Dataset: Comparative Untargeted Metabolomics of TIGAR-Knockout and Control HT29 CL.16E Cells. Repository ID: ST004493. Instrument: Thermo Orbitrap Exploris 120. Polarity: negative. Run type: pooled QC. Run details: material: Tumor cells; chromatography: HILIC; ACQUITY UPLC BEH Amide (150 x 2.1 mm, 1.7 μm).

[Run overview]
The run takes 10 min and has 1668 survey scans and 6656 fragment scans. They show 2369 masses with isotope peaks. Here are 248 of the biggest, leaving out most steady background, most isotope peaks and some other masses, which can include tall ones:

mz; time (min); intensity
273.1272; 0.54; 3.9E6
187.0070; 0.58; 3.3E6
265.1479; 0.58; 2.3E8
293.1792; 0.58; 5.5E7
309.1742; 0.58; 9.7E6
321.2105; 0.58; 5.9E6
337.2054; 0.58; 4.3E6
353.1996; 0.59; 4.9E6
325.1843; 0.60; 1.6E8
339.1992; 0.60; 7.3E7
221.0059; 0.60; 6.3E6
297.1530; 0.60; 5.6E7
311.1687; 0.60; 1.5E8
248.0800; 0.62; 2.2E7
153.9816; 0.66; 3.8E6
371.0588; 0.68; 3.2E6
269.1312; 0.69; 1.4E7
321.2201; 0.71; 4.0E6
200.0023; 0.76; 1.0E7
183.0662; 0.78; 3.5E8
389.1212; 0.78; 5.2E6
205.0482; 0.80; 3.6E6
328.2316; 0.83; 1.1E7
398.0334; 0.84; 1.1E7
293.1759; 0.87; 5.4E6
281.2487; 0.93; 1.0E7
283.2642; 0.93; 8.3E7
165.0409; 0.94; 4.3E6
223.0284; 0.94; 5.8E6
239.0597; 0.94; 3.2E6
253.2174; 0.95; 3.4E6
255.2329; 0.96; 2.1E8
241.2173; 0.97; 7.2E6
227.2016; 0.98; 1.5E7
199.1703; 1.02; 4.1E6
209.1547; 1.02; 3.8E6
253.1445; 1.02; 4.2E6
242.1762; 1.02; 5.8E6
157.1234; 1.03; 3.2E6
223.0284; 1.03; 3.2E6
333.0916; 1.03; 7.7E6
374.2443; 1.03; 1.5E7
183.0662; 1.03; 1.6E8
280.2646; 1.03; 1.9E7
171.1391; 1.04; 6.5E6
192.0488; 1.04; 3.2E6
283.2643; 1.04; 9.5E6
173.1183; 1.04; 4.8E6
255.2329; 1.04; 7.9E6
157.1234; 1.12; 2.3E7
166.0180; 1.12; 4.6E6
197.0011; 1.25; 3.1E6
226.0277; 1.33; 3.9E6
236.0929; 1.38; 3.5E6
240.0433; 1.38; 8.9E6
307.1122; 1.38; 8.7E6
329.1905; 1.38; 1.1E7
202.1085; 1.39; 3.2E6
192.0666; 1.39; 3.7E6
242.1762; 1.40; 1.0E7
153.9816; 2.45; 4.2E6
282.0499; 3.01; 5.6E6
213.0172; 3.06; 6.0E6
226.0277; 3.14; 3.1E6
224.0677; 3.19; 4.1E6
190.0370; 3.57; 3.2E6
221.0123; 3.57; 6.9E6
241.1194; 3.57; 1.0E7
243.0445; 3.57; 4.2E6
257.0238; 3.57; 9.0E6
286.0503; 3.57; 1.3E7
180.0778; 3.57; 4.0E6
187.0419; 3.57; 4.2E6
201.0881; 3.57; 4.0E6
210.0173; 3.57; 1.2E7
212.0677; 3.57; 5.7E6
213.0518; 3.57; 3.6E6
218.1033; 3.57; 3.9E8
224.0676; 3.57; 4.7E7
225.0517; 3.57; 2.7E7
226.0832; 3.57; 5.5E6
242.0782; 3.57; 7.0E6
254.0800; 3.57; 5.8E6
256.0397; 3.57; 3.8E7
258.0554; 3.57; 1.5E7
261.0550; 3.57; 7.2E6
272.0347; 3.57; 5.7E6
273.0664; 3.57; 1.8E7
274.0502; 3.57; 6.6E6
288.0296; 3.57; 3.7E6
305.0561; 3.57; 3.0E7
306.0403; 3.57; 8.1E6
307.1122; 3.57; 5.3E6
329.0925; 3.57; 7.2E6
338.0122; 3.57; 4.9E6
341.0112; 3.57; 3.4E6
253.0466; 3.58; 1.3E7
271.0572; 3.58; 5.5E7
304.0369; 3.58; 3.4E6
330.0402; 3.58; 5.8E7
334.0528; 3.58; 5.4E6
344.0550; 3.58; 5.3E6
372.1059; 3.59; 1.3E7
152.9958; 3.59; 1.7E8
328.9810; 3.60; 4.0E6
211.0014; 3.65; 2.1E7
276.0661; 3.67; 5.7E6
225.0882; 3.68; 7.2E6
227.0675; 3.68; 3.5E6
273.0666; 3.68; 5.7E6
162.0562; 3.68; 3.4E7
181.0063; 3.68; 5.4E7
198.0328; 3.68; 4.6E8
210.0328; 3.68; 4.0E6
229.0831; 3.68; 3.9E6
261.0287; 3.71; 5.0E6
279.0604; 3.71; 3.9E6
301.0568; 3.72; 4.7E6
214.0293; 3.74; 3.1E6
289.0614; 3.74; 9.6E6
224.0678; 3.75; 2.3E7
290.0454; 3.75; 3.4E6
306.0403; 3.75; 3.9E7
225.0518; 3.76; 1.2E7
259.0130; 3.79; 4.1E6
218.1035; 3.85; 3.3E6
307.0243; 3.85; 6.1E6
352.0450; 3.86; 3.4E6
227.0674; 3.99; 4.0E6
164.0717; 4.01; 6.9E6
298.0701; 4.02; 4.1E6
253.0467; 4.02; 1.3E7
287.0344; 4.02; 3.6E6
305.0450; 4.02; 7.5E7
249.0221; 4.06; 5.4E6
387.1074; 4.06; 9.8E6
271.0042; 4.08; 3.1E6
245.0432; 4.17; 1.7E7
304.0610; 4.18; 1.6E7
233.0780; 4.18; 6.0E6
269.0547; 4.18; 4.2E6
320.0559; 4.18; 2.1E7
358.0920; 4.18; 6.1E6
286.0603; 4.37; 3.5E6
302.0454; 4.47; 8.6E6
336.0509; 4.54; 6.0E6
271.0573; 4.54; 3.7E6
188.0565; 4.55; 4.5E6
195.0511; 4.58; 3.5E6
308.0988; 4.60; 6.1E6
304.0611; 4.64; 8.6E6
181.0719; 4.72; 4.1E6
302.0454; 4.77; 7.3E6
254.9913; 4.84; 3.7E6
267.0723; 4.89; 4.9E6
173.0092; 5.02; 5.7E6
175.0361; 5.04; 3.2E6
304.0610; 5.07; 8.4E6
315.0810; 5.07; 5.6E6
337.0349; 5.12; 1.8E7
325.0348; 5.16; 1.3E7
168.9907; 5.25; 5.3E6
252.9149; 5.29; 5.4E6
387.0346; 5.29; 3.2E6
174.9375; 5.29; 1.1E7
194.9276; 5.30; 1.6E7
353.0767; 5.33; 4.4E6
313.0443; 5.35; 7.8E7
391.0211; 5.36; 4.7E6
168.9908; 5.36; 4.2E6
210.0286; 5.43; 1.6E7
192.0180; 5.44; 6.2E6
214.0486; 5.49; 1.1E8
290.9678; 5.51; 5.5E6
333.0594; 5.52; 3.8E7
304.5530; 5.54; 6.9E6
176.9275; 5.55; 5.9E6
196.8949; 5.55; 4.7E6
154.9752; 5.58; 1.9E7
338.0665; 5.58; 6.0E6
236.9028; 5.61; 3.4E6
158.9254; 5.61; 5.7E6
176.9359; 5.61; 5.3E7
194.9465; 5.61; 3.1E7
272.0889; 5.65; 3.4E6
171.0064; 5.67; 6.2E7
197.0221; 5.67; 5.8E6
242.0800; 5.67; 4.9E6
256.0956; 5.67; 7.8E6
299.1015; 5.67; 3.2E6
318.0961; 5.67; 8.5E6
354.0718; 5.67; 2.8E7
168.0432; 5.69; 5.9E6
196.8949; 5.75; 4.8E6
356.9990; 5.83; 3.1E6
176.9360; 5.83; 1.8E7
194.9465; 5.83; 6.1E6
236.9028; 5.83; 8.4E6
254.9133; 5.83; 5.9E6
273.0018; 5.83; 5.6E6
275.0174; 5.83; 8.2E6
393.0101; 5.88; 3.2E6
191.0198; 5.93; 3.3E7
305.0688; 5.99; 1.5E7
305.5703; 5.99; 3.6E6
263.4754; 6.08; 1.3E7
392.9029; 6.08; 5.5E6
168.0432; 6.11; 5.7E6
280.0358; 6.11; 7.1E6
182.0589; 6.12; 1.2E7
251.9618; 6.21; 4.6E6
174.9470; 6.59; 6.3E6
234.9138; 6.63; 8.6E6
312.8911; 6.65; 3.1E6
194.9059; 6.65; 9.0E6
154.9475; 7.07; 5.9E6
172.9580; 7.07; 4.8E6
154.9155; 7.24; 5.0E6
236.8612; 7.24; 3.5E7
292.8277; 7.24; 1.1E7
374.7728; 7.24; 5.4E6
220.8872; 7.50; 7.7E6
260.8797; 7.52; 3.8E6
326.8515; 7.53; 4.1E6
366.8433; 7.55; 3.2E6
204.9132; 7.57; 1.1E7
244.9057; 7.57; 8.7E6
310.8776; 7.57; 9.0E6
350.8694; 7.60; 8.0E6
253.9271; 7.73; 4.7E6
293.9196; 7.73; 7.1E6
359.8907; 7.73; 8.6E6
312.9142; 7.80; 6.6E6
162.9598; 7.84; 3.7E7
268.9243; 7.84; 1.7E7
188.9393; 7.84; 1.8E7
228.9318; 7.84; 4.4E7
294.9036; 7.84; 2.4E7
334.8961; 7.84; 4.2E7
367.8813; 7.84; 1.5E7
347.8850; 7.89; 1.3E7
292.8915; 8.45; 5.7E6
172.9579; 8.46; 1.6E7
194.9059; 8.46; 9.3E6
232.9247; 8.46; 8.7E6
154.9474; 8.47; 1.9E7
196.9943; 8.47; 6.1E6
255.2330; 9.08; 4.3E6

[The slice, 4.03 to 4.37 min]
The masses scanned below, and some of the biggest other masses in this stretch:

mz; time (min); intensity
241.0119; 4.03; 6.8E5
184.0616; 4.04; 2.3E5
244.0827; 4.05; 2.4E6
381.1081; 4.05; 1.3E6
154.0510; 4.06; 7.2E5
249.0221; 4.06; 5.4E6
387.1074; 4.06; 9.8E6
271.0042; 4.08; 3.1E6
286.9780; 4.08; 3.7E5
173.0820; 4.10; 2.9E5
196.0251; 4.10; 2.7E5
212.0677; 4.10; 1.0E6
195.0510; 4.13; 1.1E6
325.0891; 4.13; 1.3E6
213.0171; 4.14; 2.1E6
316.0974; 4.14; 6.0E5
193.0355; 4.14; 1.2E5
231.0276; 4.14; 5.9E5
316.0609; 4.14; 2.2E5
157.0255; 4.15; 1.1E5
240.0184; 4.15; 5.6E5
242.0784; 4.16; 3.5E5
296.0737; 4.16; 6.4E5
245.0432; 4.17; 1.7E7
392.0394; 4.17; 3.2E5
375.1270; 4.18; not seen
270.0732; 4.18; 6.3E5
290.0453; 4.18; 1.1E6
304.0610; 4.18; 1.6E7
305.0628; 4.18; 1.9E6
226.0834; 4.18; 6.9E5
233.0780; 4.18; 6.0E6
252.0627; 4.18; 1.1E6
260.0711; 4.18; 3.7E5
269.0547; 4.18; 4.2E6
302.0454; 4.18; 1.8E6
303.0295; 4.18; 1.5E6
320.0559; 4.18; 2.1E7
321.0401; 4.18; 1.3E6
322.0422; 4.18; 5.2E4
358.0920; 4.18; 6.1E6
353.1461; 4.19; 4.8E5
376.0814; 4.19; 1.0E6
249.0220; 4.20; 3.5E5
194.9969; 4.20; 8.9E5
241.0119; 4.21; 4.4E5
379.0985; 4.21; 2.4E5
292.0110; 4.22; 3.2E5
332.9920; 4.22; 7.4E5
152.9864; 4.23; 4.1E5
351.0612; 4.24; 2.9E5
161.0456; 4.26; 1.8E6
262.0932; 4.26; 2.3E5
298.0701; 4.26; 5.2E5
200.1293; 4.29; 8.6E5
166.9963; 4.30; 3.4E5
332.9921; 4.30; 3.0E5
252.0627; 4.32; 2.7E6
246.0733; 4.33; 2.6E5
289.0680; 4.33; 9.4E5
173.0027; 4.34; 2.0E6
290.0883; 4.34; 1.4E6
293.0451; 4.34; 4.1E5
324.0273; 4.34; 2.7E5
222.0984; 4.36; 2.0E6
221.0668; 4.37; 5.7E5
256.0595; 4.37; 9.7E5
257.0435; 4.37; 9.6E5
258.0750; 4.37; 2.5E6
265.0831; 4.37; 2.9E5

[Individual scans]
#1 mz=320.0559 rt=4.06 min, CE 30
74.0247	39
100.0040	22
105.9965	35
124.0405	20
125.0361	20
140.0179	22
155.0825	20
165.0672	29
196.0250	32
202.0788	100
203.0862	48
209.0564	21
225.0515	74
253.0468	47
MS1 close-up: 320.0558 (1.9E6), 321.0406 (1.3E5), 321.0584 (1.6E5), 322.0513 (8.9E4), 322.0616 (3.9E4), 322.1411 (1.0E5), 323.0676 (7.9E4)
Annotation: Composition C10H14N3O7S-; not identified further.
Annotated peaks:
253.0468 C10H9N2O6-
225.0515 C9H9N2O5- (loss of CH5NO2S)
209.0564 C9H9N2O4-
196.0250 C8H6NO5-
165.0672 C8H9N2O2-
155.0825 C7H11N2O2-
140.0179 C6H6NOS-
125.0361 C5H5N2O2-
124.0405 C6H6NO2-
105.9965 C2H4NO2S-
100.0040 C3H2NO3-
74.0247 C2H4NO2-

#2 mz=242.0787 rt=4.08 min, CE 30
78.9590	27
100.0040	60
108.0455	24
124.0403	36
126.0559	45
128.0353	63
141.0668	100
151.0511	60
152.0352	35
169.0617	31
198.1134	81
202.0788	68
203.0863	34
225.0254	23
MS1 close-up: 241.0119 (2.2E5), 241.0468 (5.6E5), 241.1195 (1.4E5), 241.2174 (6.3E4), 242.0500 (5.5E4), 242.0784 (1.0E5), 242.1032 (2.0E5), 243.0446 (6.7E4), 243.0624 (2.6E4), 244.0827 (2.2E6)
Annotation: Tentative composition C9H12N3O5-. The spectrum may be mixed.
Annotated peaks:
169.0617 C7H9N2O3- (loss of C2H3NO2)
152.0352 C7H6NO3- (loss of C2H6N2O2)
151.0511 C7H7N2O2- (loss of C2H5NO3)
141.0668 C6H9N2O2-
128.0353 C5H6NO3-
126.0559 C6H8NO2-
124.0403 C6H6NO2-
108.0455 C6H6NO-
100.0040 C3H2NO3-

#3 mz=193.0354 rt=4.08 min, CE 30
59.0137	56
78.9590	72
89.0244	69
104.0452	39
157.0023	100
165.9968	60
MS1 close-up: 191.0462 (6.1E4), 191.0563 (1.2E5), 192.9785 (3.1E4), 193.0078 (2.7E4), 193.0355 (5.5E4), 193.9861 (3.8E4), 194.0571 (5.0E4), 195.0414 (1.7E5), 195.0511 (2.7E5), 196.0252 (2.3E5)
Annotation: Composition C6H9O7-; not identified further. A better scan would help confirm this. The spectrum may be mixed.

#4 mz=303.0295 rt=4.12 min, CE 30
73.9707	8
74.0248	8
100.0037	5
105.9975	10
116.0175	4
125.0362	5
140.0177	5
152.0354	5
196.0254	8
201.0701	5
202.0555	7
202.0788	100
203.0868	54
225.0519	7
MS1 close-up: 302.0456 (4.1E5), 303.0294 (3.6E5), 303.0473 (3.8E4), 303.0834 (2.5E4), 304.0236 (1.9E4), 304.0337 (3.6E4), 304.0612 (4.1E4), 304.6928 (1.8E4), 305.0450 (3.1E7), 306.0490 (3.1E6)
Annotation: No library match. Formula: undetermined. Low-mass fragments fit 100.0037 C3H2NO3-, 74.0248 C2H4NO2-.

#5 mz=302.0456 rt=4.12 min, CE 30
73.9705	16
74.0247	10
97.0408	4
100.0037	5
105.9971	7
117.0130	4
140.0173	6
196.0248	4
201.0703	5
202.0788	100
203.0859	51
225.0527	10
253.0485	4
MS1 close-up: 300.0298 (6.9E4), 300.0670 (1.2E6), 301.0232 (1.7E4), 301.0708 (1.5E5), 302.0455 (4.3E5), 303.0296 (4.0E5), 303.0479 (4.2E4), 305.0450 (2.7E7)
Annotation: Composition C10H12N3O6S-; not identified further. This ion alone may not settle the call. Much of the strong signal is not assigned to this ion.

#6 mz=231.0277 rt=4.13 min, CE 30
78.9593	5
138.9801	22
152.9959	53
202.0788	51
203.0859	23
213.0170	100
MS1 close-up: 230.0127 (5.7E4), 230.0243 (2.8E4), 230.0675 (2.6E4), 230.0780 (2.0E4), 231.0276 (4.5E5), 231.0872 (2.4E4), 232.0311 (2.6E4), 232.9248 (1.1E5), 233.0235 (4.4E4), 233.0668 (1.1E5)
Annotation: Composition C5H12O8P-; not identified further.
Annotated peaks:
213.0170 C5H10O7P- (loss of H2O)
152.9959 C3H6O5P- (loss of C2H6O3)
138.9801 C2H4O5P- (loss of C3H8O3)
78.9593 O3P-
Possible structures for C5H13O8P [M-H]- (probability):
Xylitol 5-phosphate, O=P(O)(O)OCC(O)C(O)C(O)CO (32%)
something else (68%)

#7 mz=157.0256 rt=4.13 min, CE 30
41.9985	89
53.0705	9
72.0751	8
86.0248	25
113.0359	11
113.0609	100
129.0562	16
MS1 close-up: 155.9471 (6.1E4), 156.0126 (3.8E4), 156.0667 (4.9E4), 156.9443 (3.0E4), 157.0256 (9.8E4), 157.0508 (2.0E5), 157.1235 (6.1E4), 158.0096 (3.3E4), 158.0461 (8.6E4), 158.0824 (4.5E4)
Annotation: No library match. Formula: undetermined. Low-mass fragments fit 113.0359 C4H5N2O2-, 86.0248 C3H4NO2-. The spectrum may be mixed.

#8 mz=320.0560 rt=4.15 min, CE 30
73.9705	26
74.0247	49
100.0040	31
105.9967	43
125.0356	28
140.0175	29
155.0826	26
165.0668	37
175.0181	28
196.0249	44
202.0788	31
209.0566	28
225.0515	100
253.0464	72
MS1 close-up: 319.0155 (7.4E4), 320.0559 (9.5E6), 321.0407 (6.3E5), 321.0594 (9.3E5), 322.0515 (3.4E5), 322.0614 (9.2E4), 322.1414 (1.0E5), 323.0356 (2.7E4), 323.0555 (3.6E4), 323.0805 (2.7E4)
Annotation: Composition C10H14N3O7S-; not identified further. Likely class: Carboxylic acids and derivatives.
Annotated peaks:
253.0464 C10H9N2O6-
225.0515 C9H9N2O5- (loss of CH5NO2S)
209.0566 C9H9N2O4-
196.0249 C8H6NO5-
175.0181 C5H7N2O3S-
165.0668 C8H9N2O2-
155.0826 C7H11N2O2-
140.0175 C6H6NOS-
125.0356 C5H5N2O2-
105.9967 C2H4NO2S-
100.0040 C3H2NO3-
74.0247 C2H4NO2-
73.9705 CNOS-

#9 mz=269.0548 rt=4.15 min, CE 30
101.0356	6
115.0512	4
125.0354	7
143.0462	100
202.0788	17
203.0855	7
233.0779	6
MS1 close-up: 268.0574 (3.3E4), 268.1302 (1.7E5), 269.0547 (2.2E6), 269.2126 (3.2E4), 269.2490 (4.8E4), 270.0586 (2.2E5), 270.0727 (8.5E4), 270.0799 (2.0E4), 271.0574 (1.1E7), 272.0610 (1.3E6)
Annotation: C8H14ClN2O6-; most likely C8H14N2O6 as [M+Cl]-. No structure assigned.
Annotated peaks:
233.0779 C8H13N2O6- (loss of HCl)
143.0462 C5H7N2O3-
125.0354 C5H5N2O2-
115.0512 C4H7N2O2-
101.0356 C3H5N2O2-
Possible structures for C8H14N2O6 [M+Cl]- (probability):
O=CNCC(=O)NC1OC(CO)C(O)C1O (25%)
O=CNCC(=O)NC1OCC(O)C(O)C1O (in silico) (10%)
NC(=O)CN(C=O)C1OC(CO)C(O)C1O (6%)
something else (59%)

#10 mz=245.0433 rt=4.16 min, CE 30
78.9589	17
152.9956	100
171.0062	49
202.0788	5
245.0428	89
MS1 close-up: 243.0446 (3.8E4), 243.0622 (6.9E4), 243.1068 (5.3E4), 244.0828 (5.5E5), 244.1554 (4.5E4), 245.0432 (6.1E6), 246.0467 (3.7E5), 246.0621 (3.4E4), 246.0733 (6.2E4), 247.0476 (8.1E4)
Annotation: Composition C6H14O8P-; not identified further.
Annotated peaks:
245.0428 C6H14O8P- precursor
171.0062 C3H8O6P- (loss of C3H6O2)
152.9956 C3H6O5P- (loss of C3H8O3)
78.9589 O3P-

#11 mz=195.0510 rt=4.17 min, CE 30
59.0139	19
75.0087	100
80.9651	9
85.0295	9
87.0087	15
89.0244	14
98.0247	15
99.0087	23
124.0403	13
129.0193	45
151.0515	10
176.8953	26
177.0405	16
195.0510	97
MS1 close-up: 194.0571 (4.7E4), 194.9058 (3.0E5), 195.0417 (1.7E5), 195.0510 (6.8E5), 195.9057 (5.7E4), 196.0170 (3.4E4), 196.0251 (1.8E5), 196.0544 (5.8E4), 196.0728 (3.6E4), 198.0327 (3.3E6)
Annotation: [M-H]- of C6H12O7; a weak lead is Gluconic acid, O=C(O)C(O)C(O)C(O)C(O)CO or something close to it.
Annotated peaks:
195.0510 C6H11O7- precursor
177.0405 C6H9O6- (loss of H2O)
129.0193 C5H5O4-
99.0087 C4H3O3-
89.0244 C3H5O3-
87.0087 C3H3O3-
85.0295 C4H5O2-
75.0087 C2H3O3-
59.0139 C2H3O2-
Possible structures for C6H12O7 [M-H]- (probability):
Gluconic acid, O=C(O)C(O)C(O)C(O)C(O)CO (36%)
something else (64%)

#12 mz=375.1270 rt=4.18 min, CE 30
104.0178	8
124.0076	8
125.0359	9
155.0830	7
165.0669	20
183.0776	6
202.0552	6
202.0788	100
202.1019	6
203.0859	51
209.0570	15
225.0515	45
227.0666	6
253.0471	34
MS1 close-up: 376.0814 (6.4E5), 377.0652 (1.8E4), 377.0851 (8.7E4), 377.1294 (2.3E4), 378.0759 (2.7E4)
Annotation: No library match. Formula: undetermined. Low-mass fragments fit 155.0830 C7H11N2O2-, 125.0359 C5H5N2O2-.

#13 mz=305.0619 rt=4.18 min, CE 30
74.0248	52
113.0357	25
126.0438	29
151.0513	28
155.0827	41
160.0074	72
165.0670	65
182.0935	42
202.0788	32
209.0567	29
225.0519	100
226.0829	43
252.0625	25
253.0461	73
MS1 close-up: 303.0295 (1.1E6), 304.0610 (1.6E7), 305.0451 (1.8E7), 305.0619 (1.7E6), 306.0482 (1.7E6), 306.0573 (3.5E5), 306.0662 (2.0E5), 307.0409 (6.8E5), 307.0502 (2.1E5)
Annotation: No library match. Formula: undetermined. Low-mass fragments fit 113.0357 C4H5N2O2-, 74.0248 C2H4NO2-. The spectrum may be mixed.

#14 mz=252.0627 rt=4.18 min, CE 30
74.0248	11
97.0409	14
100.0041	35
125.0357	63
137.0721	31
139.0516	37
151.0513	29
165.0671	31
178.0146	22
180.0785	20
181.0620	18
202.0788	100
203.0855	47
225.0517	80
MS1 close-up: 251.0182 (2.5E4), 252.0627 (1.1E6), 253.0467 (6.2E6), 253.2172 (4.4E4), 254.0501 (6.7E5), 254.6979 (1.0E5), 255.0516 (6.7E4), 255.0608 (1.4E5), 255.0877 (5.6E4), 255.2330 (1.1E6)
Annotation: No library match. Formula: undetermined. Losses from the precursor: HCN to 225.0517. Low-mass fragments fit 139.0516 C6H7N2O2-, 137.0721 C7H9N2O-, 125.0357 C5H5N2O2-, 100.0041 C3H2NO3-, 97.0409 C4H5N2O-, 74.0248 C2H4NO2-.

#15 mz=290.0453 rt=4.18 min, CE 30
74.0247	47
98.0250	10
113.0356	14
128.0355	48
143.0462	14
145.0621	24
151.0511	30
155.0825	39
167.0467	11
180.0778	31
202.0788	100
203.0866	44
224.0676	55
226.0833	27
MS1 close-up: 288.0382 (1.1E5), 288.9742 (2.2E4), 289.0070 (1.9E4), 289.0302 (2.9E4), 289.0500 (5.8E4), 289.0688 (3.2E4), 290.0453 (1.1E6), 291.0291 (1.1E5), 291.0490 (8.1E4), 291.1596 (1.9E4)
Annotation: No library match. Formula: undetermined. Low-mass fragments fit 155.0825 C7H11N2O2-, 145.0621 C5H9N2O3-, 143.0462 C5H7N2O3-, 128.0355 C5H6NO3-, 113.0356 C4H5N2O2-, 98.0250 C4H4NO2-, 74.0247 C2H4NO2-.

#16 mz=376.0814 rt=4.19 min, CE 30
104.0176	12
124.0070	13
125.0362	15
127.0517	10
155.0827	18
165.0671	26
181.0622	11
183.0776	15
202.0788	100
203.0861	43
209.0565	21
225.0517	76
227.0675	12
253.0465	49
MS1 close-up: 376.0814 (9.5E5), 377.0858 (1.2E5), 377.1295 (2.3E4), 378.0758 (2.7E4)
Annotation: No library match. Formula: undetermined. Low-mass fragments fit 155.0827 C7H11N2O2-, 127.0517 C5H7N2O2-.

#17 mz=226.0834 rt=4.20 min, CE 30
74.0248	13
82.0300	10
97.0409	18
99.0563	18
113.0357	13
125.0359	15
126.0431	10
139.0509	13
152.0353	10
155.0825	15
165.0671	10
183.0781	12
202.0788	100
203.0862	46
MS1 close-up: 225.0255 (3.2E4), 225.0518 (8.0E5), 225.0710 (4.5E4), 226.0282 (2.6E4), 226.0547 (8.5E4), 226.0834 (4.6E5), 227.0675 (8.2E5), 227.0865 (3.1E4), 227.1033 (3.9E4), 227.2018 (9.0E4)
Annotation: Tentative composition C9H12N3O4-.
Annotated peaks:
183.0781 C8H11N2O3- (loss of HNCO)
165.0671 C8H9N2O2- (loss of CH3NO2)
155.0825 C7H11N2O2- (loss of C2HNO2)
152.0353 C7H6NO3- (loss of C2H6N2O)
139.0509 C6H7N2O2- (loss of C3H5NO2)
126.0431 C5H6N2O2-•
125.0359 C5H5N2O2-
113.0357 C4H5N2O2-
99.0563 C4H7N2O-
97.0409 C4H5N2O-
82.0300 C4H4NO-
74.0248 C2H4NO2-

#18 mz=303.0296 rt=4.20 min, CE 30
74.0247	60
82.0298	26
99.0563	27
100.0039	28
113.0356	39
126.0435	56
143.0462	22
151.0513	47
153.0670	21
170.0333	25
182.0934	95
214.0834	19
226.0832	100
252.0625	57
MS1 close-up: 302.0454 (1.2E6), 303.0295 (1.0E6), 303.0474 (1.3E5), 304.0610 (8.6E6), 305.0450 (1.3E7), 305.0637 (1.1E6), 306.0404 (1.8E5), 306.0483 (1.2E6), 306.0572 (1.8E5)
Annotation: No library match. Formula: undetermined. Low-mass fragments fit 153.0670 C7H9N2O2-, 143.0462 C5H7N2O3-, 113.0356 C4H5N2O2-, 100.0039 C3H2NO3-, 99.0563 C4H7N2O-, 82.0298 C4H4NO-, 74.0247 C2H4NO2-.

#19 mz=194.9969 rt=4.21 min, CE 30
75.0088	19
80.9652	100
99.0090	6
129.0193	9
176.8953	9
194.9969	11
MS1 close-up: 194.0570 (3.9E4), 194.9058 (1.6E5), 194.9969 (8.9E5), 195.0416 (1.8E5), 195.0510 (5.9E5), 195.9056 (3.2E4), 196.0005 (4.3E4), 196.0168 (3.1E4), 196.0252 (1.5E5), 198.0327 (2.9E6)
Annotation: C5H7O6S-; most likely C5H8O6S as [M-H]-. No structure assigned.
Annotated peaks:
194.9969 C5H7O6S- precursor
129.0193 C5H5O4- (loss of H2O2S)
99.0090 C4H3O3- (loss of CH4O3S)
80.9652 HO3S-
75.0088 C2H3O3-
Possible structures for C5H8O6S [M-H]- (probability):
O=C(O)C(=O)CCCS(=O)(=O)O (in silico) (7%)
2-oxo-4-sulfopentanoic acid, CC(CC(=O)C(=O)O)S(=O)(=O)O (5%)
COC(=O)C(=O)CCS(=O)(=O)O (in silico) (3%)
something else (85%)

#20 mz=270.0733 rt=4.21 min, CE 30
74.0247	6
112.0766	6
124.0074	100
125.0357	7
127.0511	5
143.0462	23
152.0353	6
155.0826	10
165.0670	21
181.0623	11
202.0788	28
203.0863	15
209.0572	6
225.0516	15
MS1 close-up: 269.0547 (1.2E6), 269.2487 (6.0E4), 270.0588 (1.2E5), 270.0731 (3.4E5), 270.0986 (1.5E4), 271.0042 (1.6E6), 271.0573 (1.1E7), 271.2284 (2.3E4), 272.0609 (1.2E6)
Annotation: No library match. Formula: undetermined. Losses from the precursor: CH3NO to 225.0516. Low-mass fragments fit 155.0826 C7H11N2O2-, 143.0462 C5H7N2O3-, 125.0357 C5H5N2O2-, 112.0766 C6H10NO-, 74.0247 C2H4NO2-.

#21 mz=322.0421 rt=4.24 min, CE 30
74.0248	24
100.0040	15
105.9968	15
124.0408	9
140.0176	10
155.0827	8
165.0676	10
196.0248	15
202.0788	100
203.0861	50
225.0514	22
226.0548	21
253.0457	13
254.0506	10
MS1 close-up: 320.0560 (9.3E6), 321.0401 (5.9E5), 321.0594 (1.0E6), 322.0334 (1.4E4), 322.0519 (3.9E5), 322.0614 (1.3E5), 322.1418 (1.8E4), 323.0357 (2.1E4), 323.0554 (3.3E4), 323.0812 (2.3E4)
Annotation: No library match. Formula: undetermined. Low-mass fragments fit 100.0040 C3H2NO3-, 74.0248 C2H4NO2-. The spectrum may be mixed.

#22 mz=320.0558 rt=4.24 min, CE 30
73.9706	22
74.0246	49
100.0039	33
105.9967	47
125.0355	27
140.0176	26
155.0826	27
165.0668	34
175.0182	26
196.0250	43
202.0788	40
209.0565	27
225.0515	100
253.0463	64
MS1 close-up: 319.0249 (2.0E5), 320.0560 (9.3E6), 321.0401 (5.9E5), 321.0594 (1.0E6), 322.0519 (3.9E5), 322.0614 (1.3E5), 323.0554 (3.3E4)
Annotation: Composition C10H14N3O7S-; not identified further. Likely class: Carboxylic acids and derivatives.
Annotated peaks:
253.0463 C10H9N2O6-
225.0515 C9H9N2O5- (loss of CH5NO2S)
209.0565 C9H9N2O4-
196.0250 C8H6NO5-
175.0182 C5H7N2O3S-
165.0668 C8H9N2O2-
155.0826 C7H11N2O2-
140.0176 C6H6NOS-
125.0355 C5H5N2O2-
105.9967 C2H4NO2S-
100.0039 C3H2NO3-
74.0246 C2H4NO2-
73.9706 CNOS-

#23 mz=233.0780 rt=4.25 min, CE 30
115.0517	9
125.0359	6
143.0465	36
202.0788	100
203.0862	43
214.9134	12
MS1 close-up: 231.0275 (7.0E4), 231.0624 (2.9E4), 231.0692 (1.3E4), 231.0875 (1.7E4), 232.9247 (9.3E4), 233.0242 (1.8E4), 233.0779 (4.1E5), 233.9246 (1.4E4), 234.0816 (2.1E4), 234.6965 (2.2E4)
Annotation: Comes out with scan 9, and the two masses fit one molecule, C8H14N2O6, as [M+Cl]- there and [M-H]- here. The ion is then C8H13N2O6-.

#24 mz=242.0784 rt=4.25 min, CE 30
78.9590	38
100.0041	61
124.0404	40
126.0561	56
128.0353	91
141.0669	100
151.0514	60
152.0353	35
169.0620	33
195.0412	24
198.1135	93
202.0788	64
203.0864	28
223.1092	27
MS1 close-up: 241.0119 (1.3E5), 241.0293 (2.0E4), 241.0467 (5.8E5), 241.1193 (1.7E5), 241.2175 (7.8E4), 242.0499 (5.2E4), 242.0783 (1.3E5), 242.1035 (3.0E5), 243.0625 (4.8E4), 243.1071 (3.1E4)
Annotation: Tentative composition C9H12N3O5-. The spectrum may be mixed.
Annotated peaks:
195.0412 C8H7N2O4- (loss of CH5NO)
169.0620 C7H9N2O3- (loss of C2H3NO2)
152.0353 C7H6NO3- (loss of C2H6N2O2)
151.0514 C7H7N2O2- (loss of C2H5NO3)
141.0669 C6H9N2O2-
128.0353 C5H6NO3-
126.0561 C6H8NO2-
124.0404 C6H6NO2-
100.0041 C3H2NO3-

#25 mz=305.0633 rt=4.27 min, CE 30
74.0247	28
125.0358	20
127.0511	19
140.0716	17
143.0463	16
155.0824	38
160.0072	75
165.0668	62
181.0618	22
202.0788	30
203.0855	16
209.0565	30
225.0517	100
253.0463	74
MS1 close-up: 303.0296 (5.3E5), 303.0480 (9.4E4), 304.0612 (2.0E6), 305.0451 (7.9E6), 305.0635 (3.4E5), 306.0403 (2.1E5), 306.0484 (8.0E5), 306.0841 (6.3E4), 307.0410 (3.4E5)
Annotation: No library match. Formula: undetermined. Low-mass fragments fit 143.0463 C5H7N2O3-, 127.0511 C5H7N2O2-, 125.0358 C5H5N2O2-, 74.0247 C2H4NO2-. The spectrum may be mixed.

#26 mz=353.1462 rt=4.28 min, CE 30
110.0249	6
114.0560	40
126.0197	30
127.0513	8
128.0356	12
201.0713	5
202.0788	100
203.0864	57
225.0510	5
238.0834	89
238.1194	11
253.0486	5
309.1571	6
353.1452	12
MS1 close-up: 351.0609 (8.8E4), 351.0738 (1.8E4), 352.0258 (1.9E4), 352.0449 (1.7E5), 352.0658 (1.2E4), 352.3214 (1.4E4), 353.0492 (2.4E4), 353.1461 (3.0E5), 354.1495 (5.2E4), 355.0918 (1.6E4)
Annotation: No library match. Formula: undetermined. Low-mass fragments fit 128.0356 C5H6NO3-, 127.0513 C5H7N2O2-, 126.0197 C5H4NO3-, 114.0560 C5H8NO2-, 110.0249 C5H4NO2-.

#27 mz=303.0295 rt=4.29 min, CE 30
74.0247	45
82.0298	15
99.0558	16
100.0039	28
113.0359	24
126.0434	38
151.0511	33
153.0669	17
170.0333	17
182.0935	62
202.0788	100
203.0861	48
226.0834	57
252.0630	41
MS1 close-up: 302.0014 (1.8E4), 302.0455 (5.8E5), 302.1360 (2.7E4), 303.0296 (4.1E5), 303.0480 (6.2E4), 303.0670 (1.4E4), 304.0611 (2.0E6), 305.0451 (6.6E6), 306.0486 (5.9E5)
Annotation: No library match. Formula: undetermined. Low-mass fragments fit 153.0669 C7H9N2O2-, 113.0359 C4H5N2O2-, 100.0039 C3H2NO3-, 82.0298 C4H4NO-, 74.0247 C2H4NO2-.

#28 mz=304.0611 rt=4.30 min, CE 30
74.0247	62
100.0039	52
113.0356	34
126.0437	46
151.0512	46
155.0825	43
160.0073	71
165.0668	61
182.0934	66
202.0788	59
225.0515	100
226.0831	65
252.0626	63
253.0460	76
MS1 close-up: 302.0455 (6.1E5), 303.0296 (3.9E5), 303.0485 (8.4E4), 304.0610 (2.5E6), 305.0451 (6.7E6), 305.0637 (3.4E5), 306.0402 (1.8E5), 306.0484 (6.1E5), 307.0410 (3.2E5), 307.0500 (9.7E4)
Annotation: C10H14N3O6S-; most likely C10H15N3O6S as [M-H]-. No structure assigned. A better scan would help confirm this.
Annotated peaks:
253.0460 C10H9N2O6-
252.0626 C10H10N3O5-
226.0831 C9H12N3O4- (loss of CH2O2S)
225.0515 C9H9N2O5- (loss of CH5NOS)
182.0934 C8H12N3O2-
165.0668 C8H9N2O2-
160.0073 C5H6NO3S-
155.0825 C7H11N2O2-
151.0512 C7H7N2O2-
126.0437 C5H6N2O2-•
113.0356 C4H5N2O2-
100.0039 C3H2NO3-
74.0247 C2H4NO2-

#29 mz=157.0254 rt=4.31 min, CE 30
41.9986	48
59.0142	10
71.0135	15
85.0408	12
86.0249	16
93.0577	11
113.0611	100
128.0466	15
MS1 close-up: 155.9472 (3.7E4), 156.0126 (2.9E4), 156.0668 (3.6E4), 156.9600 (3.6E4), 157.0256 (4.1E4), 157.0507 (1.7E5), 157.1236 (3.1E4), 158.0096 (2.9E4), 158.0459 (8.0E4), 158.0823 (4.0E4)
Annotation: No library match. Formula: undetermined. Low-mass fragments fit 86.0249 C3H4NO2-, 85.0408 C3H5N2O-, 71.0135 C3H3O2-, 59.0142 C2H3O2-. The spectrum may be mixed.

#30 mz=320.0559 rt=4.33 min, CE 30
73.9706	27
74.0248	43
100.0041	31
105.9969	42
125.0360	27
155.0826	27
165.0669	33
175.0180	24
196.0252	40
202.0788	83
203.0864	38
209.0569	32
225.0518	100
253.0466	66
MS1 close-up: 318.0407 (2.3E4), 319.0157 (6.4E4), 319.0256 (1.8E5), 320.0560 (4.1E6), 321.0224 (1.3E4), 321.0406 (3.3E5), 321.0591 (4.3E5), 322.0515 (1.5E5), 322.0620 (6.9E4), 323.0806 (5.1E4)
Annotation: Composition C10H14N3O7S-; not identified further. Likely class: Carboxylic acids and derivatives.
Annotated peaks:
253.0466 C10H9N2O6-
225.0518 C9H9N2O5- (loss of CH5NO2S)
209.0569 C9H9N2O4-
196.0252 C8H6NO5-
175.0180 C5H7N2O3S-
165.0669 C8H9N2O2-
155.0826 C7H11N2O2-
125.0360 C5H5N2O2-
105.9969 C2H4NO2S-
100.0041 C3H2NO3-
74.0248 C2H4NO2-
73.9706 CNOS-

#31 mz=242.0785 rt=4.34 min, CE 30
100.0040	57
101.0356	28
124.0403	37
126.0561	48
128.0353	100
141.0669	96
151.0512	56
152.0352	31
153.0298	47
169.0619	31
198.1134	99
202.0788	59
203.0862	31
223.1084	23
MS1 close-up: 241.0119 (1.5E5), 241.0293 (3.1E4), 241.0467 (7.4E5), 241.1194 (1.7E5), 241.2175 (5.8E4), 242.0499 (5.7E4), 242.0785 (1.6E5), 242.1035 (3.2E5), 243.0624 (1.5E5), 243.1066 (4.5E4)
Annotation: Tentative composition C9H12N3O5-. The spectrum may be mixed.
Annotated peaks:
169.0619 C7H9N2O3- (loss of C2H3NO2)
153.0298 C6H5N2O3- (loss of C3H7NO2)
152.0352 C7H6NO3- (loss of C2H6N2O2)
151.0512 C7H7N2O2- (loss of C2H5NO3)
141.0669 C6H9N2O2-
128.0353 C5H6NO3-
126.0561 C6H8NO2-
124.0403 C6H6NO2-
101.0356 C3H5N2O2-
100.0040 C3H2NO3-

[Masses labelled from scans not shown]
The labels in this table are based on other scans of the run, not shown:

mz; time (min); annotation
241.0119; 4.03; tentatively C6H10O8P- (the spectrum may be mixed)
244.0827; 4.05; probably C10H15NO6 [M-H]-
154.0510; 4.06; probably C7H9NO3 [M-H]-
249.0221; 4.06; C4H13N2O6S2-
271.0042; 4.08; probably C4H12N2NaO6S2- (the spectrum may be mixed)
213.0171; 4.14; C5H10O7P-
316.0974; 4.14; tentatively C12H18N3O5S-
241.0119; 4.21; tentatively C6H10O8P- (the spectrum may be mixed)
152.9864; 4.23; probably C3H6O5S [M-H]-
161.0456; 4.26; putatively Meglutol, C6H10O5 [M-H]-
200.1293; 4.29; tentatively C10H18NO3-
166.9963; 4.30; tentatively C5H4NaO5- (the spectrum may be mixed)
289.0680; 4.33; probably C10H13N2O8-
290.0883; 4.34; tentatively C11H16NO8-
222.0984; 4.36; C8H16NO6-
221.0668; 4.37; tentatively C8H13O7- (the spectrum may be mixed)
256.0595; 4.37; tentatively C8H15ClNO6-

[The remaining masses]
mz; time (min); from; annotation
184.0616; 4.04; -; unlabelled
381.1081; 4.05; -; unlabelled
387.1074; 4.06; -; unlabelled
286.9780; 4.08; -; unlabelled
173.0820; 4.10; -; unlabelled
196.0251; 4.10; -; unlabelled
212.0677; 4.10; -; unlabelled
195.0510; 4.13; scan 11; tentatively Gluconic acid or an isomer, C6H12O7 [M-H]-
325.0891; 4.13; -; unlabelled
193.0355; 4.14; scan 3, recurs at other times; probably C6H9O7- (the spectrum may be mixed) (perhaps background, or a peak's tail)
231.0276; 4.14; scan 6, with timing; C5H12O8P-, though it may just be [M+Cl]- of the molecule that gives 195.0510 (tentatively Gluconic acid or an isomer)
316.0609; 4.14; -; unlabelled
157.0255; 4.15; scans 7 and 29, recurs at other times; unlabelled (perhaps background, or a peak's tail)
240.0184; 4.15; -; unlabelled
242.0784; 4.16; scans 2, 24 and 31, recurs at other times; tentatively C9H12N3O5- (the spectrum may be mixed) (perhaps background, or a peak's tail)
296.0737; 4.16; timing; probably [M+NO3]- of the molecule that gives 269.0547 (C8H14N2O6)
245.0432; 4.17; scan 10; C6H14O8P-
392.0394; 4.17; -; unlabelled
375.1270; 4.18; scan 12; unlabelled
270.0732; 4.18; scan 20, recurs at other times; unlabelled (perhaps background, or a peak's tail)
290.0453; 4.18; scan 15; unlabelled
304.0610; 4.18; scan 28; probably C10H15N3O6S [M-H]-
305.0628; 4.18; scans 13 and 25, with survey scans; probably an isotope peak of 304.0610
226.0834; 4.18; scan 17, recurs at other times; tentatively C9H12N3O4- (perhaps background, or a peak's tail)
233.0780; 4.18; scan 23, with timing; probably [M-H]- of the molecule that gives 269.0547 (C8H14N2O6)
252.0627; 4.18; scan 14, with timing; probably an in-source fragment of the molecule that gives 304.0610 (C10H15N3O6S)
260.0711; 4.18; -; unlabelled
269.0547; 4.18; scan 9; probably C8H14N2O6 [M+Cl]-
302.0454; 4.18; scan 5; probably C10H12N3O6S- (the spectrum may be mixed)
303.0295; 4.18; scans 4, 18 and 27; unlabelled
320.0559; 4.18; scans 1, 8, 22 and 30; C10H14N3O7S-
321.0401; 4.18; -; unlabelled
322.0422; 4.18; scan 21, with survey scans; probably an isotope peak of 321.0401
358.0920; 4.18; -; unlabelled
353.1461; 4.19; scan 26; unlabelled
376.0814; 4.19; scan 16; unlabelled
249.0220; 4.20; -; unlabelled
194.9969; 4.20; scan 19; probably C5H8O6S [M-H]-
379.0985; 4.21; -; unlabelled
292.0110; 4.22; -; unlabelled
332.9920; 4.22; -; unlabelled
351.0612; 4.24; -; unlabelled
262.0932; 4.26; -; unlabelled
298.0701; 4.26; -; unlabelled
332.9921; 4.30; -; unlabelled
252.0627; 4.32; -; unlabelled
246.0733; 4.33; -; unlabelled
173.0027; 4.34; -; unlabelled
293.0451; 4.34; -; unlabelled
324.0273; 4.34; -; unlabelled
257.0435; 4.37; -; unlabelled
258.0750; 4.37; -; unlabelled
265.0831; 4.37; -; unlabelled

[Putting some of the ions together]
- At 4.18 min, 2 masses probably come from one molecule, C10H15N3O6S: 304.0610 [M-H]- and 252.0627 fragment.
- At 4.18 min, 3 masses probably come from one molecule, C8H14N2O6: 269.0547 [M+Cl]-, 233.0780 [M-H]- and 296.0737 [M+NO3]-.